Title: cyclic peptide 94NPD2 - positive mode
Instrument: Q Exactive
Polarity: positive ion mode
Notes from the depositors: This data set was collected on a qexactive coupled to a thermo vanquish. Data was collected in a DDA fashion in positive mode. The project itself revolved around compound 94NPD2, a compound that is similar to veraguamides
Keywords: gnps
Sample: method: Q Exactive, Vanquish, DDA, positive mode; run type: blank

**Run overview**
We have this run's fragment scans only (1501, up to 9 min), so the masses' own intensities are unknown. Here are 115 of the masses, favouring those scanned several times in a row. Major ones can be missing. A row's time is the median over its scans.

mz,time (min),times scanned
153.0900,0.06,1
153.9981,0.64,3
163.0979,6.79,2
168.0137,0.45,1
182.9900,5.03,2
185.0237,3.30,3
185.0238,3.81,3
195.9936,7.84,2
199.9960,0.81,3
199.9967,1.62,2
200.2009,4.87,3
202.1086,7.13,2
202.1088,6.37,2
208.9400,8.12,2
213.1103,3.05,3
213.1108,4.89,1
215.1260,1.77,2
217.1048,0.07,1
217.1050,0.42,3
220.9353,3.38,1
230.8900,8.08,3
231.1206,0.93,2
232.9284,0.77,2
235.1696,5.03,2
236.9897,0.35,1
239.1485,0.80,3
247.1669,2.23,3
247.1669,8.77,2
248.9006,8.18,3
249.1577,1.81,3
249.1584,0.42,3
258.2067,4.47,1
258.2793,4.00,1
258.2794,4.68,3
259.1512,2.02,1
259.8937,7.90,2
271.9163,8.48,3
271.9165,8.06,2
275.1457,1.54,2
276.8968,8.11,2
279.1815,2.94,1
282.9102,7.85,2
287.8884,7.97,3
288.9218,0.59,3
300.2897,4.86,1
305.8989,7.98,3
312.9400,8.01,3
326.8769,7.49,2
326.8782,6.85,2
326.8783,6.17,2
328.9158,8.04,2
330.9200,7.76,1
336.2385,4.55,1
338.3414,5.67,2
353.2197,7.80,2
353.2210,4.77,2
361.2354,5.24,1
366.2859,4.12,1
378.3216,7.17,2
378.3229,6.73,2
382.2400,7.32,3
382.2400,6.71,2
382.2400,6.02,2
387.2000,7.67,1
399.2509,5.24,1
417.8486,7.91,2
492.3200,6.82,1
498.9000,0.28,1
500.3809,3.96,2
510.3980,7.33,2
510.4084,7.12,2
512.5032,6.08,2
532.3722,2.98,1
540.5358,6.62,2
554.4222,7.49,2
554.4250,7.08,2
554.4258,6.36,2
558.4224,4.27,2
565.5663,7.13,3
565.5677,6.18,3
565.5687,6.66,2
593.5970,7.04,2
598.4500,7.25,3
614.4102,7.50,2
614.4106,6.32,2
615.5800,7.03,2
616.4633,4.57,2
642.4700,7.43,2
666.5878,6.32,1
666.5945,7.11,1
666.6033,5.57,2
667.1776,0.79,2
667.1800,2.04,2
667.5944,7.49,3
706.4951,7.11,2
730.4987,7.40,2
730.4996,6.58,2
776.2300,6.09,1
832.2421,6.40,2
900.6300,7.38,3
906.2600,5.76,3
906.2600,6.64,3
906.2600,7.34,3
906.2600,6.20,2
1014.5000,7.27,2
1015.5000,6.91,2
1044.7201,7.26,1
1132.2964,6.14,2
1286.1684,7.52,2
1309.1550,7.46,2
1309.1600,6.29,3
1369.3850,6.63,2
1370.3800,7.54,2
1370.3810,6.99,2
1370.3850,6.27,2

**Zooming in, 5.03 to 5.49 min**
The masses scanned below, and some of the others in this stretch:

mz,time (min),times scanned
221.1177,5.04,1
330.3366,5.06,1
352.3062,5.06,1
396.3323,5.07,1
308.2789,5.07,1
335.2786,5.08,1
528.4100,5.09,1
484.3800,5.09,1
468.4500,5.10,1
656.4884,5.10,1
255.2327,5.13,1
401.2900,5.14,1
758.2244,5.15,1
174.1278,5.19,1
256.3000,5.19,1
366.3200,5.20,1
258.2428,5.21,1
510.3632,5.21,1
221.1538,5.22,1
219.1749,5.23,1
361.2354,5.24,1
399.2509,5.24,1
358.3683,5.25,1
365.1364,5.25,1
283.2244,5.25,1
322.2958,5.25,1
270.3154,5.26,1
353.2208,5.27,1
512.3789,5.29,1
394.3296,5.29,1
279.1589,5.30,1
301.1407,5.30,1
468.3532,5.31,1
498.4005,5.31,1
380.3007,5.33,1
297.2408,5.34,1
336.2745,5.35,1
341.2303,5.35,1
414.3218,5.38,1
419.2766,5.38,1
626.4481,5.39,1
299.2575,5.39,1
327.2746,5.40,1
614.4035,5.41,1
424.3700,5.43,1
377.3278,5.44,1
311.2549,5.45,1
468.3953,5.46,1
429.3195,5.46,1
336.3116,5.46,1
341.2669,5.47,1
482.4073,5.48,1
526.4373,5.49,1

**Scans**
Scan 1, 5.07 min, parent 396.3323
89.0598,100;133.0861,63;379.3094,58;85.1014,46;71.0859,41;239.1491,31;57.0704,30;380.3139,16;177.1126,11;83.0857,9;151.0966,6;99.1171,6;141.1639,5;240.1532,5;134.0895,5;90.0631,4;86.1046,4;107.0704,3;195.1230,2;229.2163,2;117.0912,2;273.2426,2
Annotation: Tentatively 2-[2-[2-[2-(2-decoxyethoxy)ethoxy]ethoxy]ethoxy]ethanol, CCCCCCCCCCOCCOCCOCCOCCOCCO or a related isomer (C20H42O6, [M+NH4]+). Likely class: Organooxygen compounds.
Fragment ions: 379.3094 C20H43O6+ (NH3 lost); 239.1491 C10H23O6+ (C10H23N lost); 177.1126 C8H17O4+; 151.0966 C6H15O4+; 141.1639 C10H21+; 133.0861 C6H13O3+; 99.1171 C7H15+; 89.0598 C4H9O2+; 85.1014 C6H13+; 83.0857 C6H11+; 71.0859 C5H11+; 57.0704 C4H9+

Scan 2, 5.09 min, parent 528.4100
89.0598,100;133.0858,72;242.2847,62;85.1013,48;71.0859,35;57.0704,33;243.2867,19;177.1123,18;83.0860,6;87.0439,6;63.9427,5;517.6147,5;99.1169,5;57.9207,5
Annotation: Composition C26H58NO9+; not identified further.
Fragment ions: 242.2847 C16H36N+; 177.1123 C8H17O4+; 133.0858 C6H13O3+; 99.1169 C7H15+; 89.0598 C4H9O2+; 87.0439 C4H7O2+; 85.1013 C6H13+; 83.0860 C6H11+; 71.0859 C5H11+; 57.0704 C4H9+

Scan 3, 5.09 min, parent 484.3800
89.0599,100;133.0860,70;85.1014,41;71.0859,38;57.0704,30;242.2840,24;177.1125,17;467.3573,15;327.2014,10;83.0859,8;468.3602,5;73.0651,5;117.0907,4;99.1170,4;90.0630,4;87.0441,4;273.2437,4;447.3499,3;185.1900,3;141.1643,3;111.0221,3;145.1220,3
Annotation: Composition C24H54NO8+; not identified further. Likely class: Organooxygen compounds.
Fragment ions: 467.3573 C24H51O8+ (NH3 lost); 327.2014 C14H31O8+ (C10H23N lost); 242.2840 C16H36N+; 177.1125 C8H17O4+; 133.0860 C6H13O3+; 117.0907 C6H13O2+; 99.1170 C7H15+; 89.0599 C4H9O2+; 85.1014 C6H13+; 83.0859 C6H11+; 73.0651 C4H9O+; 71.0859 C5H11+; 57.0704 C4H9+

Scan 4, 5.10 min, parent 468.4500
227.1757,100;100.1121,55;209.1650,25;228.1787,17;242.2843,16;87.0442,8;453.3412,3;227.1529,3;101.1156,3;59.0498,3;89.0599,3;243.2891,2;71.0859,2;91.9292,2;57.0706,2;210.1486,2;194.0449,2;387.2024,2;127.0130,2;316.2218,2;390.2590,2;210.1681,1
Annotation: Low-mass fragments fit 100.1121 C6H14N+, 87.0442 C4H7O2+. No confident formula. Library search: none.

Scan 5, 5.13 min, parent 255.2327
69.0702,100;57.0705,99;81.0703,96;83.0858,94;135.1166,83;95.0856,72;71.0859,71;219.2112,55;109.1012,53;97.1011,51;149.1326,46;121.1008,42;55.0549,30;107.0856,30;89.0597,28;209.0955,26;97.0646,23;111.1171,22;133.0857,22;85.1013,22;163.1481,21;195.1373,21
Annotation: Composition C16H31O2+; not identified further. Likely class: Fatty Acyls.
Fragment ions: 219.2112 C16H27+ (2 H2O lost); 135.1166 C10H15+; 121.1008 C9H13+; 111.1171 C8H15+ (C8H16O2 lost); 109.1012 C8H13+ (C8H18O2 lost); 107.0856 C8H11+; 97.1011 C7H13+ (C9H18O2 lost); 97.0646 C6H9O+ (C10H22O lost); 95.0856 C7H11+ (C9H20O2 lost); 85.1013 C6H13+ (C10H18O2 lost); 83.0858 C6H11+ (C10H20O2 lost); 81.0703 C6H9+ (C10H22O2 lost); 71.0859 C5H11+ (C11H20O2 lost); 69.0702 C5H9+ (C11H22O2 lost); 57.0705 C4H9+ (C12H22O2 lost); 55.0549 C4H7+

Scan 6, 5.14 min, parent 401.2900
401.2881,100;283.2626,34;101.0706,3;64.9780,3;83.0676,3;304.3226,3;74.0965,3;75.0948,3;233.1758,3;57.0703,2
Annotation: Elutes with scan 1, and together they fit one molecule, C20H42O6, as [M+NH4]+ there and [M+Na]+ here. So this ion is probably C20H42NaO6+.
Fragment ions: 401.2881 C20H42NaO6+ precursor; 283.2626 C18H35O2+; 233.1758 C12H25O4+ (C8H17NaO2 lost); 57.0703 C4H9+

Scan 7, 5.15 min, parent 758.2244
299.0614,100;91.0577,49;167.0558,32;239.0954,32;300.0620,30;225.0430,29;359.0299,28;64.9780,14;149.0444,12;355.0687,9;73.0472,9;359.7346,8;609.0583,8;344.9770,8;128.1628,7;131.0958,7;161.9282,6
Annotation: Reads as siloxane background ion.

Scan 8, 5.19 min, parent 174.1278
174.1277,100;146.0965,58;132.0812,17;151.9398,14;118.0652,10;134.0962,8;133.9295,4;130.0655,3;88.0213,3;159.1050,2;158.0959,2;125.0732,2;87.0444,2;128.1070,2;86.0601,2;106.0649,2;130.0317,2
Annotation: Composition C12H16N+; not identified further.
Fragment ions: 174.1277 C12H16N+ precursor; 146.0965 C10H12N+ (C2H4 lost); 134.0962 C9H12N+ (C3H4 lost); 132.0812 C9H10N+ (C3H6 lost); 130.0655 C9H8N+ (C3H8 lost); 118.0652 C8H8N+ (C4H8 lost)

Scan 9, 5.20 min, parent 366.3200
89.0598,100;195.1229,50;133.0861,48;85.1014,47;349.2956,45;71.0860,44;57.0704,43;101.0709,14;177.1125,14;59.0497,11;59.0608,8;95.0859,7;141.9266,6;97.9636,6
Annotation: Likely formula C19H40O5 ([M+NH4]+, ion C19H44NO5+). Likely class: Organooxygen compounds.
Fragment ions: 349.2956 C19H41O5+ (NH3 lost); 195.1229 C8H19O5+ (C11H25N lost); 95.0859 C7H11+; 85.1014 C6H13+; 71.0860 C5H11+; 59.0497 C3H7O+; 57.0704 C4H9+
Structure candidates for C19H40O5 [M+NH4]+, most likely first: 2-[2-[2-(2-undecoxyethoxy)ethoxy]ethoxy]ethanol, CCCCCCCCCCCOCCOCCOCCOCCO 50%; 2-[2-[2-[2-(9-methyldecoxy)ethoxy]ethoxy]ethoxy]ethanol, CC(C)CCCCCCCCOCCOCCOCCOCCO 4%; not listed 46%

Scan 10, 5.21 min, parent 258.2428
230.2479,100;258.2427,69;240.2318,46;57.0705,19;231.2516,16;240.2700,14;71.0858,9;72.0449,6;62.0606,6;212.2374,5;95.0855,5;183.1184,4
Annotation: Likely formula C15H31NO2 ([M+H]+, ion C15H32NO2+). Likely class: Carboxylic acids and derivatives.
Fragment ions: 258.2427 C15H32NO2+ precursor; 240.2318 C15H30NO+ (H2O lost); 230.2479 C14H32NO+ (CO lost); 212.2374 C14H30N+ (CH2O2 lost); 95.0855 C7H11+; 72.0449 C3H6NO+ (C12H26O lost); 71.0858 C5H11+ (C10H21NO2 lost); 62.0606 C2H8NO+ (C13H24O lost); 57.0705 C4H9+
Structure candidates for C15H31NO2 [M+H]+, most likely first: CCCCCCCCCCCCN(C=O)CCO (in silico) 20%; not listed 80%

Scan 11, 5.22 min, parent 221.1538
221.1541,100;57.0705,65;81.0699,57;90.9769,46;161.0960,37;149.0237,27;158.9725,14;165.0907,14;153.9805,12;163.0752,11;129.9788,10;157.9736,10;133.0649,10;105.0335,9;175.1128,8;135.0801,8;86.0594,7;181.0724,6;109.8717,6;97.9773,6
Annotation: Likely formula C14H20O2 ([M+H]+, ion C14H21O2+).
Fragment ions: 221.1541 C14H21O2+ precursor; 175.1128 C12H15O+ (C2H6O lost); 165.0907 C10H13O2+ (C4H8 lost); 163.0752 C10H11O2+ (C4H10 lost); 161.0960 C11H13O+ (C3H8O lost); 135.0801 C9H11O+ (C5H10O lost); 133.0649 C9H9O+ (C5H12O lost); 105.0335 C7H5O+ (C7H16O lost); 81.0699 C6H9+ (C8H12O2 lost); 57.0705 C4H9+ (C10H12O2 lost)

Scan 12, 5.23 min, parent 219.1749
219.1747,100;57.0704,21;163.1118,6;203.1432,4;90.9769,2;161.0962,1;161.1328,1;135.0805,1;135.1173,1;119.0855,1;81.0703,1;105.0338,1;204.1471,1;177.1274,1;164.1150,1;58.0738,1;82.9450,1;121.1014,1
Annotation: Likely formula C15H22O ([M+H]+, ion C15H23O+).
Fragment ions: 219.1747 C15H23O+ precursor; 203.1432 C14H19O+ (CH4 lost); 163.1118 C11H15O+ (C4H8 lost); 161.1328 C12H17+ (C3H6O lost); 161.0962 C11H13O+ (C4H10 lost); 135.1173 C10H15+ (C5H8O lost); 135.0805 C9H11O+ (C6H12 lost); 119.0855 C9H11+ (C6H12O lost); 81.0703 C6H9+ (C9H14O lost); 57.0704 C4H9+ (C11H14O lost)
Structure candidates, most likely first: 3,5-Di-tert-butylbenzaldehyde, CC(C)(C)c1cc(C=O)cc(C(C)(C)C)c1 as [M+H]+ 37%; 3,5-Di-tert-butyl-4-hydroxybenzyl alcohol, CC(C)(C)c1cc(CO)cc(C(C)(C)C)c1O as [M+H-H2O]+ 5%; not listed 58%

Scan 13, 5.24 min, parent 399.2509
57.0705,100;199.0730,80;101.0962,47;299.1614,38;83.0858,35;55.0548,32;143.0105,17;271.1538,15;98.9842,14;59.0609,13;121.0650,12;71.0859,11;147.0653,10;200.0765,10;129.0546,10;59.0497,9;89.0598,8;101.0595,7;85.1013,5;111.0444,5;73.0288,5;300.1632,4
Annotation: C18H39O7P, seen as [M+H]+; assigned to Tri(butoxyethyl)phosphate, CCCCOCCOP(=O)(OCCOCCCC)OCCOCCCC. Likely class: Organic phosphoric acids and derivatives.
Fragment ions: 299.1614 C12H28O6P+ (C6H12O lost); 199.0730 C6H16O5P+; 147.0653 C6H11O4+; 143.0105 C2H8O5P+; 129.0546 C6H9O3+; 121.0650 C8H9O+; 111.0444 C6H7O2+; 101.0962 C6H13O+; 101.0595 C5H9O2+; 98.9842 H4O4P+; 89.0598 C4H9O2+; 85.1013 C6H13+; 83.0858 C6H11+; 73.0288 C3H5O2+; 71.0859 C5H11+; 59.0497 C3H7O+; 57.0705 C4H9+; 55.0548 C4H7+
Structure candidates for C18H39O7P [M+H]+, most likely first: Tri(butoxyethyl)phosphate, CCCCOCCOP(=O)(OCCOCCCC)OCCOCCCC 94%; not listed 6%

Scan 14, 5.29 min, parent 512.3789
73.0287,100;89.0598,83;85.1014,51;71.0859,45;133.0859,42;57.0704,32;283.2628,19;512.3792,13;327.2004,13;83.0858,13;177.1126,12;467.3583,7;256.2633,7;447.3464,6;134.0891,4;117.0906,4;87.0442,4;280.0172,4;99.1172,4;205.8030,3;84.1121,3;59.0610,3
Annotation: Likely formula C25H50O9 ([M+NH4]+, ion C25H54NO9+).
Fragment ions: 512.3792 C25H54NO9+ precursor; 467.3583 C24H51O8+ (CH3NO lost); 327.2004 C14H31O8+ (C11H23NO lost); 256.2633 C16H34NO+; 177.1126 C8H17O4+; 133.0859 C6H13O3+; 117.0906 C6H13O2+; 89.0598 C4H9O2+; 85.1014 C6H13+; 83.0858 C6H11+; 73.0287 C3H5O2+; 71.0859 C5H11+; 57.0704 C4H9+
Structure candidates for C25H50O9 [M+NH4]+, most likely first: CCCCCCCCCCOCCOCCOCCOCCOCCOCCOCCOC=O (in silico) 16%; not listed 84%

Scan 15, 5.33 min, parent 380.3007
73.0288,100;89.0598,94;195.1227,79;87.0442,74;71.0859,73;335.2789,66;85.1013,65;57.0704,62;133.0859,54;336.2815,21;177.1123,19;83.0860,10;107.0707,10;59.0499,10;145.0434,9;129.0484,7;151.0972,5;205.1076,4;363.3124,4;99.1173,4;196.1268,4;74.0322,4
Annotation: Likely formula C19H38O6 ([M+NH4]+, ion C19H42NO6+). Likely class: Carboxylic acids and derivatives.
Fragment ions: 335.2789 C18H39O5+ (CH3NO lost); 205.1076 C9H17O5+; 195.1227 C8H19O5+ (C11H23NO lost); 177.1123 C8H17O4+; 151.0972 C6H15O4+; 133.0859 C6H13O3+; 107.0707 C4H11O3+; 89.0598 C4H9O2+; 87.0442 C4H7O2+; 85.1013 C6H13+; 83.0860 C6H11+; 73.0288 C3H5O2+; 71.0859 C5H11+; 59.0499 C3H7O+; 57.0704 C4H9+
Structure candidates for C19H38O6 [M+NH4]+, most likely first: CCCCCCCCCCOCCOCCOCCOCCOC=O (in silico) 18%; not listed 82%

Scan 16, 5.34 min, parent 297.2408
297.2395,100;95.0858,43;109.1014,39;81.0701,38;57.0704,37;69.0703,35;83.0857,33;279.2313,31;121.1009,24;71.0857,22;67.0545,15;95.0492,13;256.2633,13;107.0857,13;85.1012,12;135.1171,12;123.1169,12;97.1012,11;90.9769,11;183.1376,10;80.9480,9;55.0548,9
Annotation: Composition C18H33O3+; not identified further.
Fragment ions: 297.2395 C18H33O3+ precursor; 279.2313 C18H31O2+ (H2O lost); 183.1376 C11H19O2+ (C7H14O lost); 135.1171 C10H15+ (C8H18O3 lost); 123.1169 C9H15+ (C9H18O3 lost); 121.1009 C9H13+ (C9H20O3 lost); 109.1014 C8H13+ (C10H20O3 lost); 107.0857 C8H11+ (C10H22O3 lost); 97.1012 C7H13+; 95.0858 C7H11+; 95.0492 C6H7O+; 85.1012 C6H13+; 83.0857 C6H11+; 81.0701 C6H9+; 71.0857 C5H11+; 69.0703 C5H9+; 67.0545 C5H7+; 57.0704 C4H9+; 55.0548 C4H7+

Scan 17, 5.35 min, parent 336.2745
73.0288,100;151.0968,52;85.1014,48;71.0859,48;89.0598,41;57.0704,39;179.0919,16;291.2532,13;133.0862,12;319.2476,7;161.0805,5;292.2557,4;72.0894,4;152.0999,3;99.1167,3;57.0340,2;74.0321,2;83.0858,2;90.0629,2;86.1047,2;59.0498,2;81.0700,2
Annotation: Likely formula C17H34O5 ([M+NH4]+, ion C17H38NO5+).
Fragment ions: 319.2476 C17H35O5+ (NH3 lost); 291.2532 C16H35O4+ (CH3NO lost); 179.0919 C7H15O5+ (C10H23N lost); 161.0805 C7H13O4+; 151.0968 C6H15O4+ (C11H23NO lost); 85.1014 C6H13+; 73.0288 C3H5O2+; 71.0859 C5H11+; 57.0704 C4H9+
Structure candidates for C17H34O5 [M+NH4]+, most likely first: CCCCCCCCCCOCCOCCOCCOC=O (in silico) 19%; not listed 81%

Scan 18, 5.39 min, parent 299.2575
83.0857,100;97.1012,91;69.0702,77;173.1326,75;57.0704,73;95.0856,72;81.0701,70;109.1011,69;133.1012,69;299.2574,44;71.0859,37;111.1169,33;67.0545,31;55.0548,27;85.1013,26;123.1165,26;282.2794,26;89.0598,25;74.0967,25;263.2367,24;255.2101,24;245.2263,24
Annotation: Composition C18H35O3+; not identified further.
Fragment ions: 299.2574 C18H35O3+ precursor; 263.2367 C18H31O+ (2 H2O lost); 245.2263 C18H29+ (3 H2O lost); 133.1012 C10H13+; 123.1165 C9H15+ (C9H20O3 lost); 111.1169 C8H15+ (C10H20O3 lost); 109.1011 C8H13+ (C10H22O3 lost); 97.1012 C7H13+; 95.0856 C7H11+; 85.1013 C6H13+; 83.0857 C6H11+; 81.0701 C6H9+; 71.0859 C5H11+; 69.0702 C5H9+; 67.0545 C5H7+; 57.0704 C4H9+; 55.0548 C4H7+

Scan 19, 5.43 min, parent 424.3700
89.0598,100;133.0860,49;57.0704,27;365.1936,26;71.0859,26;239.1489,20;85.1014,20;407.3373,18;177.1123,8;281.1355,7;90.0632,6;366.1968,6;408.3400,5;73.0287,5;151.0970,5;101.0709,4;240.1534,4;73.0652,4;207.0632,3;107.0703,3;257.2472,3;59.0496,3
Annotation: Tentatively Laureth-5, CCCCCCCCCCCCOCCOCCOCCOCCOCCO or a related isomer (C22H46O6, [M+NH4]+).
Fragment ions: 407.3373 C22H47O6+ (NH3 lost); 239.1489 C10H23O6+ (C12H27N lost); 151.0970 C6H15O4+; 85.1014 C6H13+; 73.0287 C3H5O2+; 71.0859 C5H11+; 57.0704 C4H9+

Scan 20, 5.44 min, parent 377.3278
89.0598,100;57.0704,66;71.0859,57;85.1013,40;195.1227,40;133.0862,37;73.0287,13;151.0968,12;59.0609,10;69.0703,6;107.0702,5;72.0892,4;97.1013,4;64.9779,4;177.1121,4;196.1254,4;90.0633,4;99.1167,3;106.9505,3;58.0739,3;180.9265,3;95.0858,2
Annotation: Likely formula C21H44O5 ([M+H]+, ion C21H45O5+).
Fragment ions: 195.1227 C8H19O5+ (C13H26 lost); 151.0968 C6H15O4+; 107.0702 C4H11O3+; 85.1013 C6H13+; 73.0287 C3H5O2+; 71.0859 C5H11+; 69.0703 C5H9+; 57.0704 C4H9+
Structure candidates for C21H44O5 [M+H]+, most likely first: 2-[2-[2-(2-tridecoxyethoxy)ethoxy]ethoxy]ethanol, CCCCCCCCCCCCCOCCOCCOCCOCCO 44%; not listed 56%

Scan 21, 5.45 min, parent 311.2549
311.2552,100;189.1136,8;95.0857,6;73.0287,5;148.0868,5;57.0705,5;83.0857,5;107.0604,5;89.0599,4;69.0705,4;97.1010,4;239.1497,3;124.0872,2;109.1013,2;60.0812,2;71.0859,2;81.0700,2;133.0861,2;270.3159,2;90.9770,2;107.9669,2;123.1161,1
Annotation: Likely formula C17H36O3 ([M+Na]+, ion C17H36NaO3+). This ion alone may not settle the call.
Fragment ions: 311.2552 C17H36NaO3+ precursor; 109.1013 C8H13+; 97.1010 C7H13+; 95.0857 C7H11+; 83.0857 C6H11+; 81.0700 C6H9+; 73.0287 C3H5O2+; 71.0859 C5H11+; 69.0705 C5H9+; 57.0705 C4H9+

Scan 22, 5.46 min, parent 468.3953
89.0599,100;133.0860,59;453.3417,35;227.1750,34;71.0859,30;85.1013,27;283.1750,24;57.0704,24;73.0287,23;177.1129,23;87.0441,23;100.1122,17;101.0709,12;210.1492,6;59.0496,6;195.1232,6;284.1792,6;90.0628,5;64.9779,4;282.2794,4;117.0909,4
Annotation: Likely formula C24H50O7 ([M+NH4]+, ion C24H54NO7+). This scan alone may not settle the call.
Fragment ions: 283.1750 C12H27O7+ (C12H27N lost); 210.1492 C12H20NO2+; 195.1232 C8H19O5+; 87.0441 C4H7O2+; 85.1013 C6H13+; 73.0287 C3H5O2+; 71.0859 C5H11+; 59.0496 C3H7O+; 57.0704 C4H9+
Structure candidates for C24H50O7 [M+NH4]+, most likely first: Hexaethylene glycol monododecyl ether, CCCCCCCCCCCCOCCOCCOCCOCCOCCOCCO 40%; not listed 60%

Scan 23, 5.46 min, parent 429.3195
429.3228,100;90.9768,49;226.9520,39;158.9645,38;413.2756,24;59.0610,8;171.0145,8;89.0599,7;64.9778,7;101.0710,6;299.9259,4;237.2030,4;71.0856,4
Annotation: Composition C22H46NaO6+; not identified further. This ion alone may not settle the call. Much of the strong signal is not assigned to this ion.

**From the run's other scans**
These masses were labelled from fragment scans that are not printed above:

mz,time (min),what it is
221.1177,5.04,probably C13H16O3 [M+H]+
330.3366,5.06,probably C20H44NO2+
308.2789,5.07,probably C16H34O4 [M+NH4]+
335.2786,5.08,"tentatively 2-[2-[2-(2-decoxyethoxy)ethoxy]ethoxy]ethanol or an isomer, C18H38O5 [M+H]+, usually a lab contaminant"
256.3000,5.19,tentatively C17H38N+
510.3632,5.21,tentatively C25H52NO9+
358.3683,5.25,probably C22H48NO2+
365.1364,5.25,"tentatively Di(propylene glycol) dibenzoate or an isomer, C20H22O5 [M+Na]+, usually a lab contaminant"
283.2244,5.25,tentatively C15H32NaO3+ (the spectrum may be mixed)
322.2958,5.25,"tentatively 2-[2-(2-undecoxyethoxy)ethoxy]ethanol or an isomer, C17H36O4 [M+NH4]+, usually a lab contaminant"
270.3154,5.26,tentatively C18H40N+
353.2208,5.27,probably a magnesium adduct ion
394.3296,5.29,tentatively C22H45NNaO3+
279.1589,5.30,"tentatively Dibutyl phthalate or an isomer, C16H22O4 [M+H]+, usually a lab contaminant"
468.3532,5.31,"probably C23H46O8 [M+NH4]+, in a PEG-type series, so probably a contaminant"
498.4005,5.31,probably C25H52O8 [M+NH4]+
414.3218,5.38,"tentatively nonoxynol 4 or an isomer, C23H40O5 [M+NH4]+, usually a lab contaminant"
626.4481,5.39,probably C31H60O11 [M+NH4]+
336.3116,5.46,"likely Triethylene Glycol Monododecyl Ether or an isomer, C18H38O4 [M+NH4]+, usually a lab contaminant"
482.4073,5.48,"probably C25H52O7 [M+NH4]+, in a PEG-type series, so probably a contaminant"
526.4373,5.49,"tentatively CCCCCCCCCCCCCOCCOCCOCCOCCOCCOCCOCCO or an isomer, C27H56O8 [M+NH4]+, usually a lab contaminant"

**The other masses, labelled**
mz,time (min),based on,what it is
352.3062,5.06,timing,"probably [M+NH4]+ of the molecule that gives 335.2786 (C18H38O5), usually a lab contaminant"
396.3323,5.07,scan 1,"tentatively 2-[2-[2-[2-(2-decoxyethoxy)ethoxy]ethoxy]ethoxy]ethanol or an isomer, C20H42O6 [M+NH4]+, usually a lab contaminant"
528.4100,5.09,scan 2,C26H58NO9+
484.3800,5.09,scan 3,C24H54NO8+
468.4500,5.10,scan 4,no label
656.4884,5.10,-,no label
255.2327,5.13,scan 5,C16H31O2+
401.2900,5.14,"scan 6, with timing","probably [M+Na]+ of the molecule that gives 396.3323 (C20H42O6), usually a lab contaminant"
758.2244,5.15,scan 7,probably a siloxane background ion
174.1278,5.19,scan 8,C12H16N+
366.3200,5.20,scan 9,probably C19H40O5 [M+NH4]+
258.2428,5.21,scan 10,probably C15H31NO2 [M+H]+
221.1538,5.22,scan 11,probably C14H20O2 [M+H]+
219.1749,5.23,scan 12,probably C15H22O [M+H]+
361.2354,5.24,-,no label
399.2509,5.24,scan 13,"Tri(butoxyethyl)phosphate, C18H39O7P [M+H]+, usually a lab contaminant"
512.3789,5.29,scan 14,"probably C25H50O9 [M+NH4]+, in a PEG-type series, so probably a contaminant"
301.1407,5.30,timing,"probably [M+Na]+ of the molecule that gives 279.1589 (tentatively Dibutyl phthalate or an isomer), usually a lab contaminant"
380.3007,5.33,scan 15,"probably C19H38O6 [M+NH4]+, in a PEG-type series, so probably a contaminant"
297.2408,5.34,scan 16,C18H33O3+
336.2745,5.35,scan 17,"probably C17H34O5 [M+NH4]+, in a PEG-type series, so probably a contaminant"
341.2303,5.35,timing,"probably [M+Na]+ of the molecule that gives 336.2745 (C17H34O5), in a PEG-type series, so probably a contaminant"
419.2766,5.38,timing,"probably [M+Na]+ of the molecule that gives 414.3218 (tentatively nonoxynol 4 or an isomer), usually a lab contaminant"
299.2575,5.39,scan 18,C18H35O3+
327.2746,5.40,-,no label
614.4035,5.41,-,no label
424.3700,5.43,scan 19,"tentatively Laureth-5 or an isomer, C22H46O6 [M+NH4]+, usually a lab contaminant"
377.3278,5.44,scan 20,probably C21H44O5 [M+H]+
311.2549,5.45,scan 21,probably C17H36O3 [M+Na]+
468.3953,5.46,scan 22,probably C24H50O7 [M+NH4]+
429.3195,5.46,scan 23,probably C22H46NaO6+ (the spectrum may be mixed)
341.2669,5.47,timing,"probably [M+Na]+ of the molecule that gives 336.3116 (likely Triethylene Glycol Monododecyl Ether or an isomer), usually a lab contaminant"

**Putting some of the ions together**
- At 5.07 min, 2 masses probably come from one molecule, tentatively 2-[2-[2-[2-(2-decoxyethoxy)ethoxy]ethoxy]ethoxy]ethanol or an isomer (C20H42O6), usually a lab contaminant: 396.3323 [M+NH4]+ and 401.2900 [M+Na]+.
- At 5.08 min, 2 masses probably come from one molecule, tentatively 2-[2-[2-(2-decoxyethoxy)ethoxy]ethoxy]ethanol or an isomer (C18H38O5), usually a lab contaminant: 335.2786 [M+H]+ and 352.3062 [M+NH4]+.
- At 5.30 min, 2 masses probably come from one molecule, tentatively Dibutyl phthalate or an isomer (C16H22O4), usually a lab contaminant: 279.1589 [M+H]+ and 301.1407 [M+Na]+.
- At 5.35 min, 2 masses probably come from one molecule, C17H34O5, in a PEG-type series, so probably a contaminant: 336.2745 [M+NH4]+ and 341.2303 [M+Na]+.
- At 5.38 min, 2 masses probably come from one molecule, tentatively nonoxynol 4 or an isomer (C23H40O5), usually a lab contaminant: 414.3218 [M+NH4]+ and 419.2766 [M+Na]+.
- At 5.46 min, 2 masses probably come from one molecule, likely Triethylene Glycol Monododecyl Ether or an isomer (C18H38O4), usually a lab contaminant: 336.3116 [M+NH4]+ and 341.2669 [M+Na]+.